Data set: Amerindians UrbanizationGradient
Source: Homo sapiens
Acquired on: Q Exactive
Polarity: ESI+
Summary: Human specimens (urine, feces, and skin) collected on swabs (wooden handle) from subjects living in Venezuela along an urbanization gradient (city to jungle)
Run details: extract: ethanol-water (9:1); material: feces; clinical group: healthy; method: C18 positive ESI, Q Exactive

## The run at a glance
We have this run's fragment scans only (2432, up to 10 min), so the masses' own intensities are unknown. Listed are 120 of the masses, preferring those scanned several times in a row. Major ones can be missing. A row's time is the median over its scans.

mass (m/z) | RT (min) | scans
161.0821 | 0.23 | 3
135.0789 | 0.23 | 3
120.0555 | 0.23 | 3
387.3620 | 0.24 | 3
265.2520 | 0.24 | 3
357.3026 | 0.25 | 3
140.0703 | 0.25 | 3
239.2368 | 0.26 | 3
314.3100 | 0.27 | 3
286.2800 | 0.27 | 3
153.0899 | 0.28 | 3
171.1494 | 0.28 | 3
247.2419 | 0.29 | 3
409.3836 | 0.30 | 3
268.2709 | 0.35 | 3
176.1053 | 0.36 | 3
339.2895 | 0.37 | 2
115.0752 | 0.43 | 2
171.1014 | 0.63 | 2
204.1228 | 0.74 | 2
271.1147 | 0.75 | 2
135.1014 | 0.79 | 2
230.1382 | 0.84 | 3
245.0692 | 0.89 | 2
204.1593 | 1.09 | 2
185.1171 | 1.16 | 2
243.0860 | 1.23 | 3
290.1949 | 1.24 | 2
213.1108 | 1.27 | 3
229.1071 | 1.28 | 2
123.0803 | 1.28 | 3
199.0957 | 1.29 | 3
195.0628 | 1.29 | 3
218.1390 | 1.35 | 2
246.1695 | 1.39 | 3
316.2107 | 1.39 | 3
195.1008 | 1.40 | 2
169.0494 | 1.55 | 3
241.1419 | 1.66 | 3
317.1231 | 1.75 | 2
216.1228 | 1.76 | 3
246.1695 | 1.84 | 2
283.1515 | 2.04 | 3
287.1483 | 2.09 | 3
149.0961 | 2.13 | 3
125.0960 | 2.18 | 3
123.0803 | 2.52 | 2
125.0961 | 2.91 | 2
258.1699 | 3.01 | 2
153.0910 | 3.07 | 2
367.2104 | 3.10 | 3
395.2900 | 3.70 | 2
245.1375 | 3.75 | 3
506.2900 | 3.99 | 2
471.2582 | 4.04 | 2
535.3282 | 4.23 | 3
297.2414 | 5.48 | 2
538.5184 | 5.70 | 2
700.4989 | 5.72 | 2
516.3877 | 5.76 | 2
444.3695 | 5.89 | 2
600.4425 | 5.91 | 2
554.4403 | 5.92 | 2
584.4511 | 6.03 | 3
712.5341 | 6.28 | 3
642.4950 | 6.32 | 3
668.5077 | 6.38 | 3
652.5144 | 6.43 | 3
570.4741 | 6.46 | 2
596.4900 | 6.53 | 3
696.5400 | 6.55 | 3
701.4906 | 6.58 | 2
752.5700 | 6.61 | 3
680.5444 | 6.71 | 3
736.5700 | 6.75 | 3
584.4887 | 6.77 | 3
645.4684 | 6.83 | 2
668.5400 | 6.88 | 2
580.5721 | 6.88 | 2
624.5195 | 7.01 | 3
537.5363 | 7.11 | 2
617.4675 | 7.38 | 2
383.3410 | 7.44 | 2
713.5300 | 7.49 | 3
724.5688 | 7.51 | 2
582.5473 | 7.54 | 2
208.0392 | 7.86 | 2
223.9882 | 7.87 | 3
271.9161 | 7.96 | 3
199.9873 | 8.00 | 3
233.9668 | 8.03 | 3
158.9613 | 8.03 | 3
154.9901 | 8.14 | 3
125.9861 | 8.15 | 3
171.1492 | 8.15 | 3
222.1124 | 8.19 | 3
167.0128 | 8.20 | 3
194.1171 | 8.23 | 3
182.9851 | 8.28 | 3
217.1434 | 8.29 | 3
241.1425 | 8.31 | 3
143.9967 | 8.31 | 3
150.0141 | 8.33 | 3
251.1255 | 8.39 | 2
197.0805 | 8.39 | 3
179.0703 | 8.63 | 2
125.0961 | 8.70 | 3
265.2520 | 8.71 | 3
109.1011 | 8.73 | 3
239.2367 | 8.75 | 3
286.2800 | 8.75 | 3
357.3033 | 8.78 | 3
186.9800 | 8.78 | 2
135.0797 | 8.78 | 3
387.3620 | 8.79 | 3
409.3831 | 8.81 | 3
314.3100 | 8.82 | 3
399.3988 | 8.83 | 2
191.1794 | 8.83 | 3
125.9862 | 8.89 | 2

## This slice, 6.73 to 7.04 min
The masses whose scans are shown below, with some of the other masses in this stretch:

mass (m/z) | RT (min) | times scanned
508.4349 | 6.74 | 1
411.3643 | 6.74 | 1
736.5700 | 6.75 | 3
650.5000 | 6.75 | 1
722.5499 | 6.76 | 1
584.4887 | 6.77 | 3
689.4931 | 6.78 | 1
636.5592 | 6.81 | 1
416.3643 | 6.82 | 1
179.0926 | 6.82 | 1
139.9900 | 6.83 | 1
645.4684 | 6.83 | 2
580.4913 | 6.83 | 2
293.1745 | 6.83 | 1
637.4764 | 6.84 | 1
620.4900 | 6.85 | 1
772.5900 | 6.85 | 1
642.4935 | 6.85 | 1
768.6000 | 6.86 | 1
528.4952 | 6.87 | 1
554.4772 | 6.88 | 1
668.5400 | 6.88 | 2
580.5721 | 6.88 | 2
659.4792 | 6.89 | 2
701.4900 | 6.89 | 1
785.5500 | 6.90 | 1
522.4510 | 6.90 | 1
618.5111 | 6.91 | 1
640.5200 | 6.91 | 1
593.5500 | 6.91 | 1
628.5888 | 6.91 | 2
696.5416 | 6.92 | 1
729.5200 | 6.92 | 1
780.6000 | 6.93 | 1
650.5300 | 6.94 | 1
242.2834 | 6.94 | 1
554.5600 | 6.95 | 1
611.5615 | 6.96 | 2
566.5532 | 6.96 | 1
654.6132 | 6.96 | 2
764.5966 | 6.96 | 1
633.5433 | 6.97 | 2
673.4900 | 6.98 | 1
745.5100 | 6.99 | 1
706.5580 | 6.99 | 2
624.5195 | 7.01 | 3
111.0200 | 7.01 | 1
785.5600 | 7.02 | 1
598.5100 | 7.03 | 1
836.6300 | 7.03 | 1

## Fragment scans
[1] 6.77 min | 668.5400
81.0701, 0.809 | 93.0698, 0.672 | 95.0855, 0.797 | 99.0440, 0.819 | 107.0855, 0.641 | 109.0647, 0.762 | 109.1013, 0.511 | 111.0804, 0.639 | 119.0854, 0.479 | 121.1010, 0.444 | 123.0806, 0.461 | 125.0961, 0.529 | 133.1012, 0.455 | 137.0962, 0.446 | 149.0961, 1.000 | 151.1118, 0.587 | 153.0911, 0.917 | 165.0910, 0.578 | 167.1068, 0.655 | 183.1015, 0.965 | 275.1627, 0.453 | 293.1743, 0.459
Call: By mass alone: 119.0854 C9H11+, 109.1013 C8H13+, 107.0855 C8H11+, 95.0855 C7H11+, 93.0698 C7H9+, 81.0701 C6H9+. Formula: undetermined. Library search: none.

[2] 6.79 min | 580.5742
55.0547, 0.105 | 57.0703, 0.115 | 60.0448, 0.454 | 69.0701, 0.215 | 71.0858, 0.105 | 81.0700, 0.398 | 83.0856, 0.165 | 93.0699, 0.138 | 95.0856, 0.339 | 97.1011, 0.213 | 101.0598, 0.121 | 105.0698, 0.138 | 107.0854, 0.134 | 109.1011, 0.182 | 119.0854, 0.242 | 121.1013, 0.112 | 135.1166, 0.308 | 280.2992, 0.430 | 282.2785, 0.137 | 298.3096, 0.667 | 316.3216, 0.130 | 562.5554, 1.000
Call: By mass alone: 119.0854 C9H11+, 109.1011 C8H13+, 107.0854 C8H11+, 105.0698 C8H9+, 97.1011 C7H13+, 95.0856 C7H11+, 93.0699 C7H9+, 83.0856 C6H11+, 81.0700 C6H9+, 71.0858 C5H11+, 69.0701 C5H9+, 60.0448 C2H6NO+, 57.0703 C4H9+, 55.0547 C4H7+. Formula: undetermined. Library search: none.

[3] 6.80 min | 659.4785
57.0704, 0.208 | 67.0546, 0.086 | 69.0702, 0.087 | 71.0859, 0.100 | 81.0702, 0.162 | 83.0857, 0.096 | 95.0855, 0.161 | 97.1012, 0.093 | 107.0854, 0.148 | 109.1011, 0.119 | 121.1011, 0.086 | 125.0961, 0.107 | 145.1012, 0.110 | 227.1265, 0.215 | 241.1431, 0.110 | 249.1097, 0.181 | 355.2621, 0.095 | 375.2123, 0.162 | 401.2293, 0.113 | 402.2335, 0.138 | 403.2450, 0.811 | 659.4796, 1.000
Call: By mass alone: 145.1012 C11H13+, 109.1011 C8H13+, 107.0854 C8H11+, 97.1012 C7H13+, 95.0855 C7H11+, 83.0857 C6H11+, 81.0702 C6H9+, 71.0859 C5H11+, 69.0702 C5H9+, 67.0546 C5H7+, 57.0704 C4H9+. Formula: undetermined. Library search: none.

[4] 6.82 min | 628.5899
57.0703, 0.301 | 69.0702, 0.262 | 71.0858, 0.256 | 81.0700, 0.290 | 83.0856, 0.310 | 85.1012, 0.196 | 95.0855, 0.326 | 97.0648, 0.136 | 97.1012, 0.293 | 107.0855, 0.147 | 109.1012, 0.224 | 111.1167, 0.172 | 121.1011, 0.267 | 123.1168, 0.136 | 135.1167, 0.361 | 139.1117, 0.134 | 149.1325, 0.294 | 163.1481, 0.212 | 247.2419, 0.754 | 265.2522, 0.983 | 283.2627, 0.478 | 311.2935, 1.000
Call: [M+NH4]+ of C38H74O5; a weak lead is (18-ethoxy-18-oxooctadecan-7-yl) 12-hydroxyoctadecanoate, CCCCCCC(O)CCCCCCCCCCC(=O)OC(CCCCCC)CCCCCCCCCCC(=O)OCC or something close to it. Estimated probability 0.51.
Peaks:
- m/z 311.2935 C20H39O2+
- m/z 283.2627 C18H35O2+
- m/z 265.2522 C18H33O+
- m/z 247.2419 C18H31+
- m/z 163.1481 C12H19+
- m/z 149.1325 C11H17+
- m/z 139.1117 C9H15O+
- m/z 123.1168 C9H15+
- m/z 111.1167 C8H15+
- m/z 109.1012 C8H13+
- m/z 107.0855 C8H11+
- m/z 97.1012 C7H13+
- m/z 97.0648 C6H9O+
- m/z 95.0855 C7H11+
- m/z 85.1012 C6H13+
- m/z 83.0856 C6H11+
- m/z 81.0700 C6H9+
- m/z 71.0858 C5H11+
- m/z 69.0702 C5H9+
- m/z 57.0703 C4H9+
Possible structures for C38H74O5 [M+NH4]+ (probability):
- 22% (18-ethoxy-18-oxooctadecan-7-yl) 12-hydroxyoctadecanoate, CCCCCCC(O)CCCCCCCCCCC(=O)OC(CCCCCC)CCCCCCCCCCC(=O)OCC
- 78% something else

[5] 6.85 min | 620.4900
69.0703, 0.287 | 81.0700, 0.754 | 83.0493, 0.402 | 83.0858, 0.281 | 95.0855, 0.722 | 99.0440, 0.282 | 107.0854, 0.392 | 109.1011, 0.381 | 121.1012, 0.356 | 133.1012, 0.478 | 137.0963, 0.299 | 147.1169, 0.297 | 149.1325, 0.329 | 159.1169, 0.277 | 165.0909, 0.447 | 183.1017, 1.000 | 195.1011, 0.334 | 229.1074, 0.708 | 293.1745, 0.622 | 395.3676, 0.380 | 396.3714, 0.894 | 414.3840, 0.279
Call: By mass alone: 159.1169 C12H15+, 149.1325 C11H17+, 147.1169 C11H15+, 109.1011 C8H13+, 107.0854 C8H11+, 95.0855 C7H11+, 83.0858 C6H11+, 81.0700 C6H9+, 69.0703 C5H9+. Formula: undetermined. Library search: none.

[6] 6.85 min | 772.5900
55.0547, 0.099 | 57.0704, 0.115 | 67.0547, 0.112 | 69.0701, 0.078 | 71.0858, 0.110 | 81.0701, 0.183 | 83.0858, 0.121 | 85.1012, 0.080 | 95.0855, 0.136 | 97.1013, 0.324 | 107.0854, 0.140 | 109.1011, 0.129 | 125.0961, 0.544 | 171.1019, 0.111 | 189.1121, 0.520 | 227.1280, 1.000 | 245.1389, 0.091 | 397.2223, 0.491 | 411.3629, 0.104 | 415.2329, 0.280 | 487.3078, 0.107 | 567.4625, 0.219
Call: Best ion formula, uncertain: C43H82NO10+.
Peaks:
- m/z 567.4625 C34H63O6+
- m/z 415.2329 C21H35O8+
- m/z 411.3629 C29H47O+
- m/z 397.2223 C21H33O7+
- m/z 245.1389 C12H21O5+
- m/z 227.1280 C12H19O4+
- m/z 189.1121 C9H17O4+
- m/z 171.1019 C9H15O3+
- m/z 109.1011 C8H13+
- m/z 107.0854 C8H11+
- m/z 97.1013 C7H13+
- m/z 95.0855 C7H11+
- m/z 85.1012 C6H13+
- m/z 83.0858 C6H11+
- m/z 81.0701 C6H9+
- m/z 71.0858 C5H11+
- m/z 69.0701 C5H9+
- m/z 67.0547 C5H7+
- m/z 57.0704 C4H9+
- m/z 55.0547 C4H7+

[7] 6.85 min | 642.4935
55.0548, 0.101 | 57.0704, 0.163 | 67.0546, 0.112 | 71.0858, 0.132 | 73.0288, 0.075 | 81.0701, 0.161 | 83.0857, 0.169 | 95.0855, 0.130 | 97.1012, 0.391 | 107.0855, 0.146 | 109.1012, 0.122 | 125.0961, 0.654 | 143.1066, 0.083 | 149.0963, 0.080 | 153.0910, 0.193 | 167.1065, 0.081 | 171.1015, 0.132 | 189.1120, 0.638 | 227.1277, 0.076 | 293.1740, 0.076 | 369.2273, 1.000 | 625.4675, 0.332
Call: Ion C36H68NO8+, likely [M+NH4]+ of C36H64O8; structure open. This ion alone may not settle the call. Estimated probability 0.78.
Peaks:
- m/z 625.4675 C36H65O8+ (loss of NH3)
- m/z 369.2273 C20H33O6+
- m/z 293.1740 C17H25O4+
- m/z 227.1277 C12H19O4+
- m/z 189.1120 C9H17O4+
- m/z 171.1015 C9H15O3+
- m/z 167.1065 C10H15O2+
- m/z 153.0910 C9H13O2+
- m/z 143.1066 C8H15O2+
- m/z 109.1012 C8H13+
- m/z 107.0855 C8H11+
- m/z 97.1012 C7H13+
- m/z 95.0855 C7H11+
- m/z 83.0857 C6H11+
- m/z 81.0701 C6H9+
- m/z 73.0288 C3H5O2+
- m/z 71.0858 C5H11+
- m/z 67.0546 C5H7+
- m/z 57.0704 C4H9+
- m/z 55.0548 C4H7+

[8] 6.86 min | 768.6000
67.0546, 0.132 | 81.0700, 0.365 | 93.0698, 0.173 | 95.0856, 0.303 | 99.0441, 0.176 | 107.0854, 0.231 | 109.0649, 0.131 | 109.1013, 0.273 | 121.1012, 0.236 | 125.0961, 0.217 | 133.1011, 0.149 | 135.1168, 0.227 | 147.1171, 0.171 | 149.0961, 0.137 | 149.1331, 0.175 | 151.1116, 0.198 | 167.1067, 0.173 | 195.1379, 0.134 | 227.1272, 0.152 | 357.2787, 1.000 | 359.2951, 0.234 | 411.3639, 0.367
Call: Best ion formula, uncertain: C44H82NO9+. This scan alone may not settle the call. Estimated probability 0.71.
Peaks:
- m/z 411.3639 C29H47O+
- m/z 359.2951 C24H39O2+
- m/z 357.2787 C24H37O2+
- m/z 227.1272 C12H19O4+
- m/z 195.1379 C12H19O2+
- m/z 167.1067 C10H15O2+
- m/z 151.1116 C10H15O+
- m/z 149.1331 C11H17+
- m/z 147.1171 C11H15+
- m/z 109.1013 C8H13+
- m/z 109.0649 C7H9O+
- m/z 107.0854 C8H11+
- m/z 99.0441 C5H7O2+
- m/z 95.0856 C7H11+
- m/z 93.0698 C7H9+
- m/z 81.0700 C6H9+
- m/z 67.0546 C5H7+

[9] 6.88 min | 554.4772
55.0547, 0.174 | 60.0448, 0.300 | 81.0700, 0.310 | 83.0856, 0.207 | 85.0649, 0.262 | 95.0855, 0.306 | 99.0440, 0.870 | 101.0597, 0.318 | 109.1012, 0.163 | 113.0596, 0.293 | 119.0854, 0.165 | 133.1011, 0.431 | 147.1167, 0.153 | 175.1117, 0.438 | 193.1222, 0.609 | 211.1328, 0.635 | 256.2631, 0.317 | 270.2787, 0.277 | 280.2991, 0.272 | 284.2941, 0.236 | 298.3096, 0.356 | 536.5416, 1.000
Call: Best ion formula, uncertain: C33H64NO5+. This scan alone may not settle the call. Estimated probability 0.89.
Peaks:
- m/z 298.3096 C19H40NO+
- m/z 284.2941 C18H38NO+
- m/z 280.2991 C19H38N+
- m/z 270.2787 C17H36NO+
- m/z 256.2631 C16H34NO+
- m/z 211.1328 C12H19O3+
- m/z 193.1222 C12H17O2+
- m/z 175.1117 C12H15O+
- m/z 147.1167 C11H15+
- m/z 119.0854 C9H11+
- m/z 113.0596 C6H9O2+
- m/z 109.1012 C8H13+
- m/z 101.0597 C5H9O2+
- m/z 99.0440 C5H7O2+
- m/z 95.0855 C7H11+
- m/z 85.0649 C5H9O+
- m/z 83.0856 C6H11+
- m/z 81.0700 C6H9+
- m/z 60.0448 C2H6NO+
- m/z 55.0547 C4H7+

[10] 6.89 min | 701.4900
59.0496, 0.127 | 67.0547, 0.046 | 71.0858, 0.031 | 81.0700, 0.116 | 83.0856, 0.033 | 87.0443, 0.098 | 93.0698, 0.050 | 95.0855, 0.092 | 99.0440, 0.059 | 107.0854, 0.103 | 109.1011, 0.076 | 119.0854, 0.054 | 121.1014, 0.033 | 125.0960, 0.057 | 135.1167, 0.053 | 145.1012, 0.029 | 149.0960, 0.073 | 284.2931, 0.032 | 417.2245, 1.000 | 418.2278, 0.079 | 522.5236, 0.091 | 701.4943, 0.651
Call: By mass alone: 119.0854 C9H11+, 109.1011 C8H13+, 107.0854 C8H11+, 95.0855 C7H11+, 87.0443 C4H7O2+, 81.0700 C6H9+, 59.0496 C3H7O+. Formula: undetermined. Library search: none.

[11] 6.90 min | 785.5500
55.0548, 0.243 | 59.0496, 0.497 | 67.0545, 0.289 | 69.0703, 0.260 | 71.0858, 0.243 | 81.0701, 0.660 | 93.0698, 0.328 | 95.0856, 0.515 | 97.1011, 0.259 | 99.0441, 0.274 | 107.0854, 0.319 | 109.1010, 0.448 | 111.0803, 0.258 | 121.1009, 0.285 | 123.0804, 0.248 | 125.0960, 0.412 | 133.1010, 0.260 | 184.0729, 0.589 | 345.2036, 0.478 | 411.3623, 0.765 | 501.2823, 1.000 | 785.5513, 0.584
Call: By mass alone: 109.1010 C8H13+, 107.0854 C8H11+, 97.1011 C7H13+, 95.0856 C7H11+, 93.0698 C7H9+, 81.0701 C6H9+, 71.0858 C5H11+, 69.0703 C5H9+, 67.0545 C5H7+, 59.0496 C3H7O+, 55.0548 C4H7+. Formula: undetermined. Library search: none.

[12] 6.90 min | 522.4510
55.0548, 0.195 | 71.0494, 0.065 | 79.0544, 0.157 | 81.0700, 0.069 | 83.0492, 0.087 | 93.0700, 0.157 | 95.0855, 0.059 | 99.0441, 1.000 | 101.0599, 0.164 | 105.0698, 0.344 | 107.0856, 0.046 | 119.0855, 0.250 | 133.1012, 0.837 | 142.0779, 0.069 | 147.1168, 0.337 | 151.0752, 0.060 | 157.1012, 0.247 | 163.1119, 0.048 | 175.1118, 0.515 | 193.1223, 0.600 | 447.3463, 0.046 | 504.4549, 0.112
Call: Formula candidates: C32H60NO4+ 0.73. Under C32H60NO4+: assigned product ions: 193.1223 C12H17O2+, 175.1118 C12H15O+, 163.1119 C11H15O+, 157.1012 C12H13+, 151.0752 C9H11O2+, 147.1168 C11H15+, 119.0855 C9H11+, 107.0856 C8H11+, 105.0698 C8H9+, 101.0599 C5H9O2+, 99.0441 C5H7O2+, 95.0855 C7H11+, 93.0700 C7H9+, 83.0492 C5H7O+, 81.0700 C6H9+, 79.0544 C6H7+, 71.0494 C4H7O+, 55.0548 C4H7+. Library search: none.

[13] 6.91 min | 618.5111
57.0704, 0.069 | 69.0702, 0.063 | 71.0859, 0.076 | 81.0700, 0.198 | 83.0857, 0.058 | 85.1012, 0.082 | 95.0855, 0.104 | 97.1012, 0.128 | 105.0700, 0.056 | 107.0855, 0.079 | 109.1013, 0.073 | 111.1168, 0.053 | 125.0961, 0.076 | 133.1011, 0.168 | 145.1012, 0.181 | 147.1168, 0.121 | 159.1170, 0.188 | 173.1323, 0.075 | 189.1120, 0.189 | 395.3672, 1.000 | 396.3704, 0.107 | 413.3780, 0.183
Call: Ion C38H68NO5+, likely [M+NH4]+ of C38H64O5; structure open. Estimated probability 0.78.
Peaks:
- m/z 413.3780 C29H49O+
- m/z 395.3672 C29H47+
- m/z 189.1120 C9H17O4+
- m/z 173.1323 C13H17+
- m/z 159.1170 C12H15+
- m/z 147.1168 C11H15+
- m/z 145.1012 C11H13+
- m/z 111.1168 C8H15+
- m/z 109.1013 C8H13+
- m/z 107.0855 C8H11+
- m/z 105.0700 C8H9+
- m/z 97.1012 C7H13+
- m/z 95.0855 C7H11+
- m/z 85.1012 C6H13+
- m/z 83.0857 C6H11+
- m/z 81.0700 C6H9+
- m/z 71.0859 C5H11+
- m/z 69.0702 C5H9+
- m/z 57.0704 C4H9+

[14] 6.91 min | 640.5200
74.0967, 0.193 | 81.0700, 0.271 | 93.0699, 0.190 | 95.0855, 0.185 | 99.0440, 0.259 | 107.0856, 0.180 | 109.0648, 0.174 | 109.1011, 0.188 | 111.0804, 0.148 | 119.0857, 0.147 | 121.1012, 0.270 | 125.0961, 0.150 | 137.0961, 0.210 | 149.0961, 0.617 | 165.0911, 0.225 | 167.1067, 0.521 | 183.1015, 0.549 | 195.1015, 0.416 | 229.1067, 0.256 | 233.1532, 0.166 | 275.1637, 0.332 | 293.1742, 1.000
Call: By mass alone: 119.0857 C9H11+, 109.1011 C8H13+, 107.0856 C8H11+, 95.0855 C7H11+, 93.0699 C7H9+, 81.0700 C6H9+, 74.0967 C4H12N+. Formula: undetermined. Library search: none.

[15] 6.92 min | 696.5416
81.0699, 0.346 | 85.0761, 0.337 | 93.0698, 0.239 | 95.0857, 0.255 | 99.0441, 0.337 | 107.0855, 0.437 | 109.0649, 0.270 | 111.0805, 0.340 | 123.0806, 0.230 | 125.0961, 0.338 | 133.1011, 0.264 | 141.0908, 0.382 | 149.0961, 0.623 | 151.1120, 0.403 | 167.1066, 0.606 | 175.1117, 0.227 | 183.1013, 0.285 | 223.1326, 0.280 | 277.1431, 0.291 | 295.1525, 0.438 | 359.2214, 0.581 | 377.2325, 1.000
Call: Formula candidates: C40H74NO8+ 0.55. The first would be C40H73NO8 as [M+H]+. Under C40H74NO8+: assigned ions: 377.2325 C22H33O5+, 359.2214 C22H31O4+, 295.1525 C16H23O5+, 277.1431 C16H21O4+, 223.1326 C13H19O3+, 183.1013 C10H15O3+, 175.1117 C12H15O+, 167.1066 C10H15O2+, 151.1120 C10H15O+, 141.0908 C8H13O2+, 111.0805 C7H11O+, 109.0649 C7H9O+, 107.0855 C8H11+, 99.0441 C5H7O2+, 95.0857 C7H11+, 93.0698 C7H9+, 81.0699 C6H9+. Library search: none.

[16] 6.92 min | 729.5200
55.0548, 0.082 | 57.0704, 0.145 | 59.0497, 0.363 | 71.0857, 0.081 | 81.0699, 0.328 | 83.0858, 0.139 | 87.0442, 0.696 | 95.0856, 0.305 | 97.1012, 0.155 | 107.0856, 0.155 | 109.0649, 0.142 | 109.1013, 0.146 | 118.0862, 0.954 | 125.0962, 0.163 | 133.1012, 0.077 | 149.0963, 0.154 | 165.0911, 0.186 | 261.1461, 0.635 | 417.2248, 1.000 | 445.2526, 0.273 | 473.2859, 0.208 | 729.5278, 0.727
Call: By mass alone: 118.0862 C5H12NO2+, 109.1013 C8H13+, 107.0856 C8H11+, 97.1012 C7H13+, 95.0856 C7H11+, 87.0442 C4H7O2+, 83.0858 C6H11+, 81.0699 C6H9+, 71.0857 C5H11+, 59.0497 C3H7O+, 57.0704 C4H9+, 55.0548 C4H7+. Formula: undetermined. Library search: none.

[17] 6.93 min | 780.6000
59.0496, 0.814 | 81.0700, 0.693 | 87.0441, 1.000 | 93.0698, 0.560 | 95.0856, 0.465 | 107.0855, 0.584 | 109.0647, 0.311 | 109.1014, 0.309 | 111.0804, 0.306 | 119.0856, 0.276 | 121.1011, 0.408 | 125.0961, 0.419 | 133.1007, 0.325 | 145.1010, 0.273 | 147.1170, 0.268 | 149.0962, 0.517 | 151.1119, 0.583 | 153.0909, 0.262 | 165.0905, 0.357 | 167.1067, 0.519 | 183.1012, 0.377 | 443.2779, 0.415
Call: By mass alone: 147.1170 C11H15+, 145.1010 C11H13+, 119.0856 C9H11+, 109.1014 C8H13+, 107.0855 C8H11+, 95.0856 C7H11+, 93.0698 C7H9+, 87.0441 C4H7O2+, 81.0700 C6H9+, 59.0496 C3H7O+. Formula: undetermined. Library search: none.

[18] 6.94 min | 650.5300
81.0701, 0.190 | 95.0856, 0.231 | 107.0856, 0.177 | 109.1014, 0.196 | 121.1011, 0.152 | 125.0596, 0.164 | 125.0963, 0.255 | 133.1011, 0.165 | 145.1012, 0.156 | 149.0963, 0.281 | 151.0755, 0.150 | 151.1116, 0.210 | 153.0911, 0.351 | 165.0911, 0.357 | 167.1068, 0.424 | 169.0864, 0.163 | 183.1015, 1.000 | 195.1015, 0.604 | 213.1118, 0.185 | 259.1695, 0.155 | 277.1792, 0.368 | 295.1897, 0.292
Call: By mass alone: 145.1012 C11H13+, 109.1014 C8H13+, 107.0856 C8H11+, 95.0856 C7H11+, 81.0701 C6H9+. Formula candidates: C34H72N3O8+ 0.17. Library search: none.

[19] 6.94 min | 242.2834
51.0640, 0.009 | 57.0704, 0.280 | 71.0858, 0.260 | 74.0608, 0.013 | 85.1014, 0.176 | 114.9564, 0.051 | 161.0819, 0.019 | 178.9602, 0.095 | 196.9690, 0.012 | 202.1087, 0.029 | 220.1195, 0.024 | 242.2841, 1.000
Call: The ion is C16H36N+. Estimated probability 1.00.
Peaks:
- m/z 242.2841 precursor
- m/z 85.1014 C6H13+
- m/z 71.0858 C5H11+
- m/z 57.0704 C4H9+

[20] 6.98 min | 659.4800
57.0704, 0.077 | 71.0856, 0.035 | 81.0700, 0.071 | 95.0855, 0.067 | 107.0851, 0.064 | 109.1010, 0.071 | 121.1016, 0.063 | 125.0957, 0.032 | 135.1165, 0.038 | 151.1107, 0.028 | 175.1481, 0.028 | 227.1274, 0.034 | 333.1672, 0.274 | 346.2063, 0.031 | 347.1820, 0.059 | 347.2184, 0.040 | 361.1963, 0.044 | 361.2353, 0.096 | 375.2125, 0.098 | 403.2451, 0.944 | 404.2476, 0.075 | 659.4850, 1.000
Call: Best ion formula, uncertain: C38H68NaO7+. This ion alone may not settle the call. Estimated probability 0.58.
Peaks:
- m/z 659.4850 precursor
- m/z 403.2451 C22H36NaO5+
- m/z 375.2125 C20H32NaO5+
- m/z 347.2184 C19H32NaO4+
- m/z 347.1820 C18H28NaO5+
- m/z 333.1672 C17H26NaO5+
- m/z 109.1010 C8H13+
- m/z 107.0851 C8H11+
- m/z 95.0855 C7H11+
- m/z 81.0700 C6H9+
- m/z 57.0704 C4H9+

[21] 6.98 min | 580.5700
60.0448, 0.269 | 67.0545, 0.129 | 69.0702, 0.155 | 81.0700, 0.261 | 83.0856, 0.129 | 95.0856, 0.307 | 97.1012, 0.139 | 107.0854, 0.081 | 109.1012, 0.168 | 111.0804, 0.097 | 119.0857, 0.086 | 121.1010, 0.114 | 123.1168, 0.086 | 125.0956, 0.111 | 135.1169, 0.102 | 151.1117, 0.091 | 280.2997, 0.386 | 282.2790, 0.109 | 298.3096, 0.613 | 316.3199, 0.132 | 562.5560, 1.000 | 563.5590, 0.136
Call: Tentatively the lipid Cer 37:1;O2 (C37H73NO3, [M+H]+). Estimated probability 0.61.
Peaks:
- m/z 562.5560 C37H72NO2+ (loss of H2O)
- m/z 316.3199 C19H42NO2+
- m/z 298.3096 C19H40NO+
- m/z 282.2790 C18H36NO+
- m/z 280.2997 C19H38N+
- m/z 151.1117 C10H15O+
- m/z 123.1168 C9H15+
- m/z 119.0857 C9H11+
- m/z 111.0804 C7H11O+
- m/z 109.1012 C8H13+
- m/z 107.0854 C8H11+
- m/z 97.1012 C7H13+
- m/z 95.0856 C7H11+
- m/z 83.0856 C6H11+
- m/z 81.0700 C6H9+
- m/z 69.0702 C5H9+
- m/z 67.0545 C5H7+
- m/z 60.0448 C2H6NO+

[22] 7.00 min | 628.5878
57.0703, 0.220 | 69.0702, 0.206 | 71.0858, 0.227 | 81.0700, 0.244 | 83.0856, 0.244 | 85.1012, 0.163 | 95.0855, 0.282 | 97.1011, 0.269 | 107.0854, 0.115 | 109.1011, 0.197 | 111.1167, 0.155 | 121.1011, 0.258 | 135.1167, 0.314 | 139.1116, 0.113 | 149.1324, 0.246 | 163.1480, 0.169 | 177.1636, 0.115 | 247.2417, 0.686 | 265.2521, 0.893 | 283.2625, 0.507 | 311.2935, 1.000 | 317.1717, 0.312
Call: [M+NH4]+ of C38H74O5; a weak lead is (18-ethoxy-18-oxooctadecan-7-yl) 12-hydroxyoctadecanoate, CCCCCCC(O)CCCCCCCCCCC(=O)OC(CCCCCC)CCCCCCCCCCC(=O)OCC or something close to it. Estimated probability 0.51.
Peaks:
- m/z 311.2935 C20H39O2+
- m/z 283.2625 C18H35O2+
- m/z 265.2521 C18H33O+
- m/z 247.2417 C18H31+
- m/z 177.1636 C13H21+
- m/z 163.1480 C12H19+
- m/z 149.1324 C11H17+
- m/z 139.1116 C9H15O+
- m/z 111.1167 C8H15+
- m/z 109.1011 C8H13+
- m/z 107.0854 C8H11+
- m/z 97.1011 C7H13+
- m/z 95.0855 C7H11+
- m/z 85.1012 C6H13+
- m/z 83.0856 C6H11+
- m/z 81.0700 C6H9+
- m/z 71.0858 C5H11+
- m/z 69.0702 C5H9+
- m/z 57.0703 C4H9+
Possible structures for C38H74O5 [M+NH4]+ (probability):
- 22% (18-ethoxy-18-oxooctadecan-7-yl) 12-hydroxyoctadecanoate, CCCCCCC(O)CCCCCCCCCCC(=O)OC(CCCCCC)CCCCCCCCCCC(=O)OCC
- 78% something else

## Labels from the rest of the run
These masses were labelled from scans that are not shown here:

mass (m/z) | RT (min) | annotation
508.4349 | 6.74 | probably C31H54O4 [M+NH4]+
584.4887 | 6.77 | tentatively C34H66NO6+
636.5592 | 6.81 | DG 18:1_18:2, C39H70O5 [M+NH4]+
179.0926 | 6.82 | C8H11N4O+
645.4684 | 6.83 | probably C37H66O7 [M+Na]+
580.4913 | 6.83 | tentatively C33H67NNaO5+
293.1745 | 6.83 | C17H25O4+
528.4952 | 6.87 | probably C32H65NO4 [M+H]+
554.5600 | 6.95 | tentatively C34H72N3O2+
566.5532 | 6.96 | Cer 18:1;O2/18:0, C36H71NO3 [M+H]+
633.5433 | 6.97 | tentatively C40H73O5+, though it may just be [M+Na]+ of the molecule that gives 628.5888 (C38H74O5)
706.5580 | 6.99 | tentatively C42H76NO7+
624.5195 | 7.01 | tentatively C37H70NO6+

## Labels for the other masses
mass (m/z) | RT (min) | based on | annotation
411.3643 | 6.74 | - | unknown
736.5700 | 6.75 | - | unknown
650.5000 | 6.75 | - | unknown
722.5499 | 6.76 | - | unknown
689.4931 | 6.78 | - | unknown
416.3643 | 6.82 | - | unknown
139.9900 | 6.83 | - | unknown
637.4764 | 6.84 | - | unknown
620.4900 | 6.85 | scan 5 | unknown
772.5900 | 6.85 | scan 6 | tentatively C43H82NO10+
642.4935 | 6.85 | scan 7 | probably C36H64O8 [M+NH4]+
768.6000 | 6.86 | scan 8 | tentatively C44H82NO9+
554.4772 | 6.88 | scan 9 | tentatively C33H64NO5+
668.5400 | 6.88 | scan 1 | unknown
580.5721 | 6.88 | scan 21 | tentatively Cer 37:1;O2, C37H73NO3 [M+H]+
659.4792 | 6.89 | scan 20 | tentatively C38H68NaO7+
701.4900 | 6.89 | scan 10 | unknown
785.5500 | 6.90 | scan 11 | unknown
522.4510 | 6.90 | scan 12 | unknown
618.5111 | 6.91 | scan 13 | probably C38H64O5 [M+NH4]+
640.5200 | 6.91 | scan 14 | unknown
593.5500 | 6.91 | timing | probably [M+H-H2O]+ of the molecule that gives 628.5888 (C38H74O5)
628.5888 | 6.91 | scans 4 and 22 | tentatively (18-ethoxy-18-oxooctadecan-7-yl) 12-hydroxyoctadecanoate or an isomer, C38H74O5 [M+NH4]+
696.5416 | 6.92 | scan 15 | unknown
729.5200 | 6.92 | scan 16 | unknown
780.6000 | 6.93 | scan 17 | unknown
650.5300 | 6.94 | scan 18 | unknown
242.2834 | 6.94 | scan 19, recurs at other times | C16H36N+ (perhaps background, or a peak's tail)
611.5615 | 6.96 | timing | probably [M+H]+ of the molecule that gives 628.5888 (C38H74O5)
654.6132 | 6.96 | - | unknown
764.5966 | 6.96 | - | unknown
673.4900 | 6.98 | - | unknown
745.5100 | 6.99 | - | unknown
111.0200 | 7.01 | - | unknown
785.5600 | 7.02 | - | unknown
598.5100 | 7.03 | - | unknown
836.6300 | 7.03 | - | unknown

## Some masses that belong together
- At 6.91 min, 3 masses probably come from one molecule, tentatively (18-ethoxy-18-oxooctadecan-7-yl) 12-hydroxyoctadecanoate or an isomer (C38H74O5): 628.5888 [M+NH4]+, 611.5615 [M+H]+ and 593.5500 [M+H-H2O]+.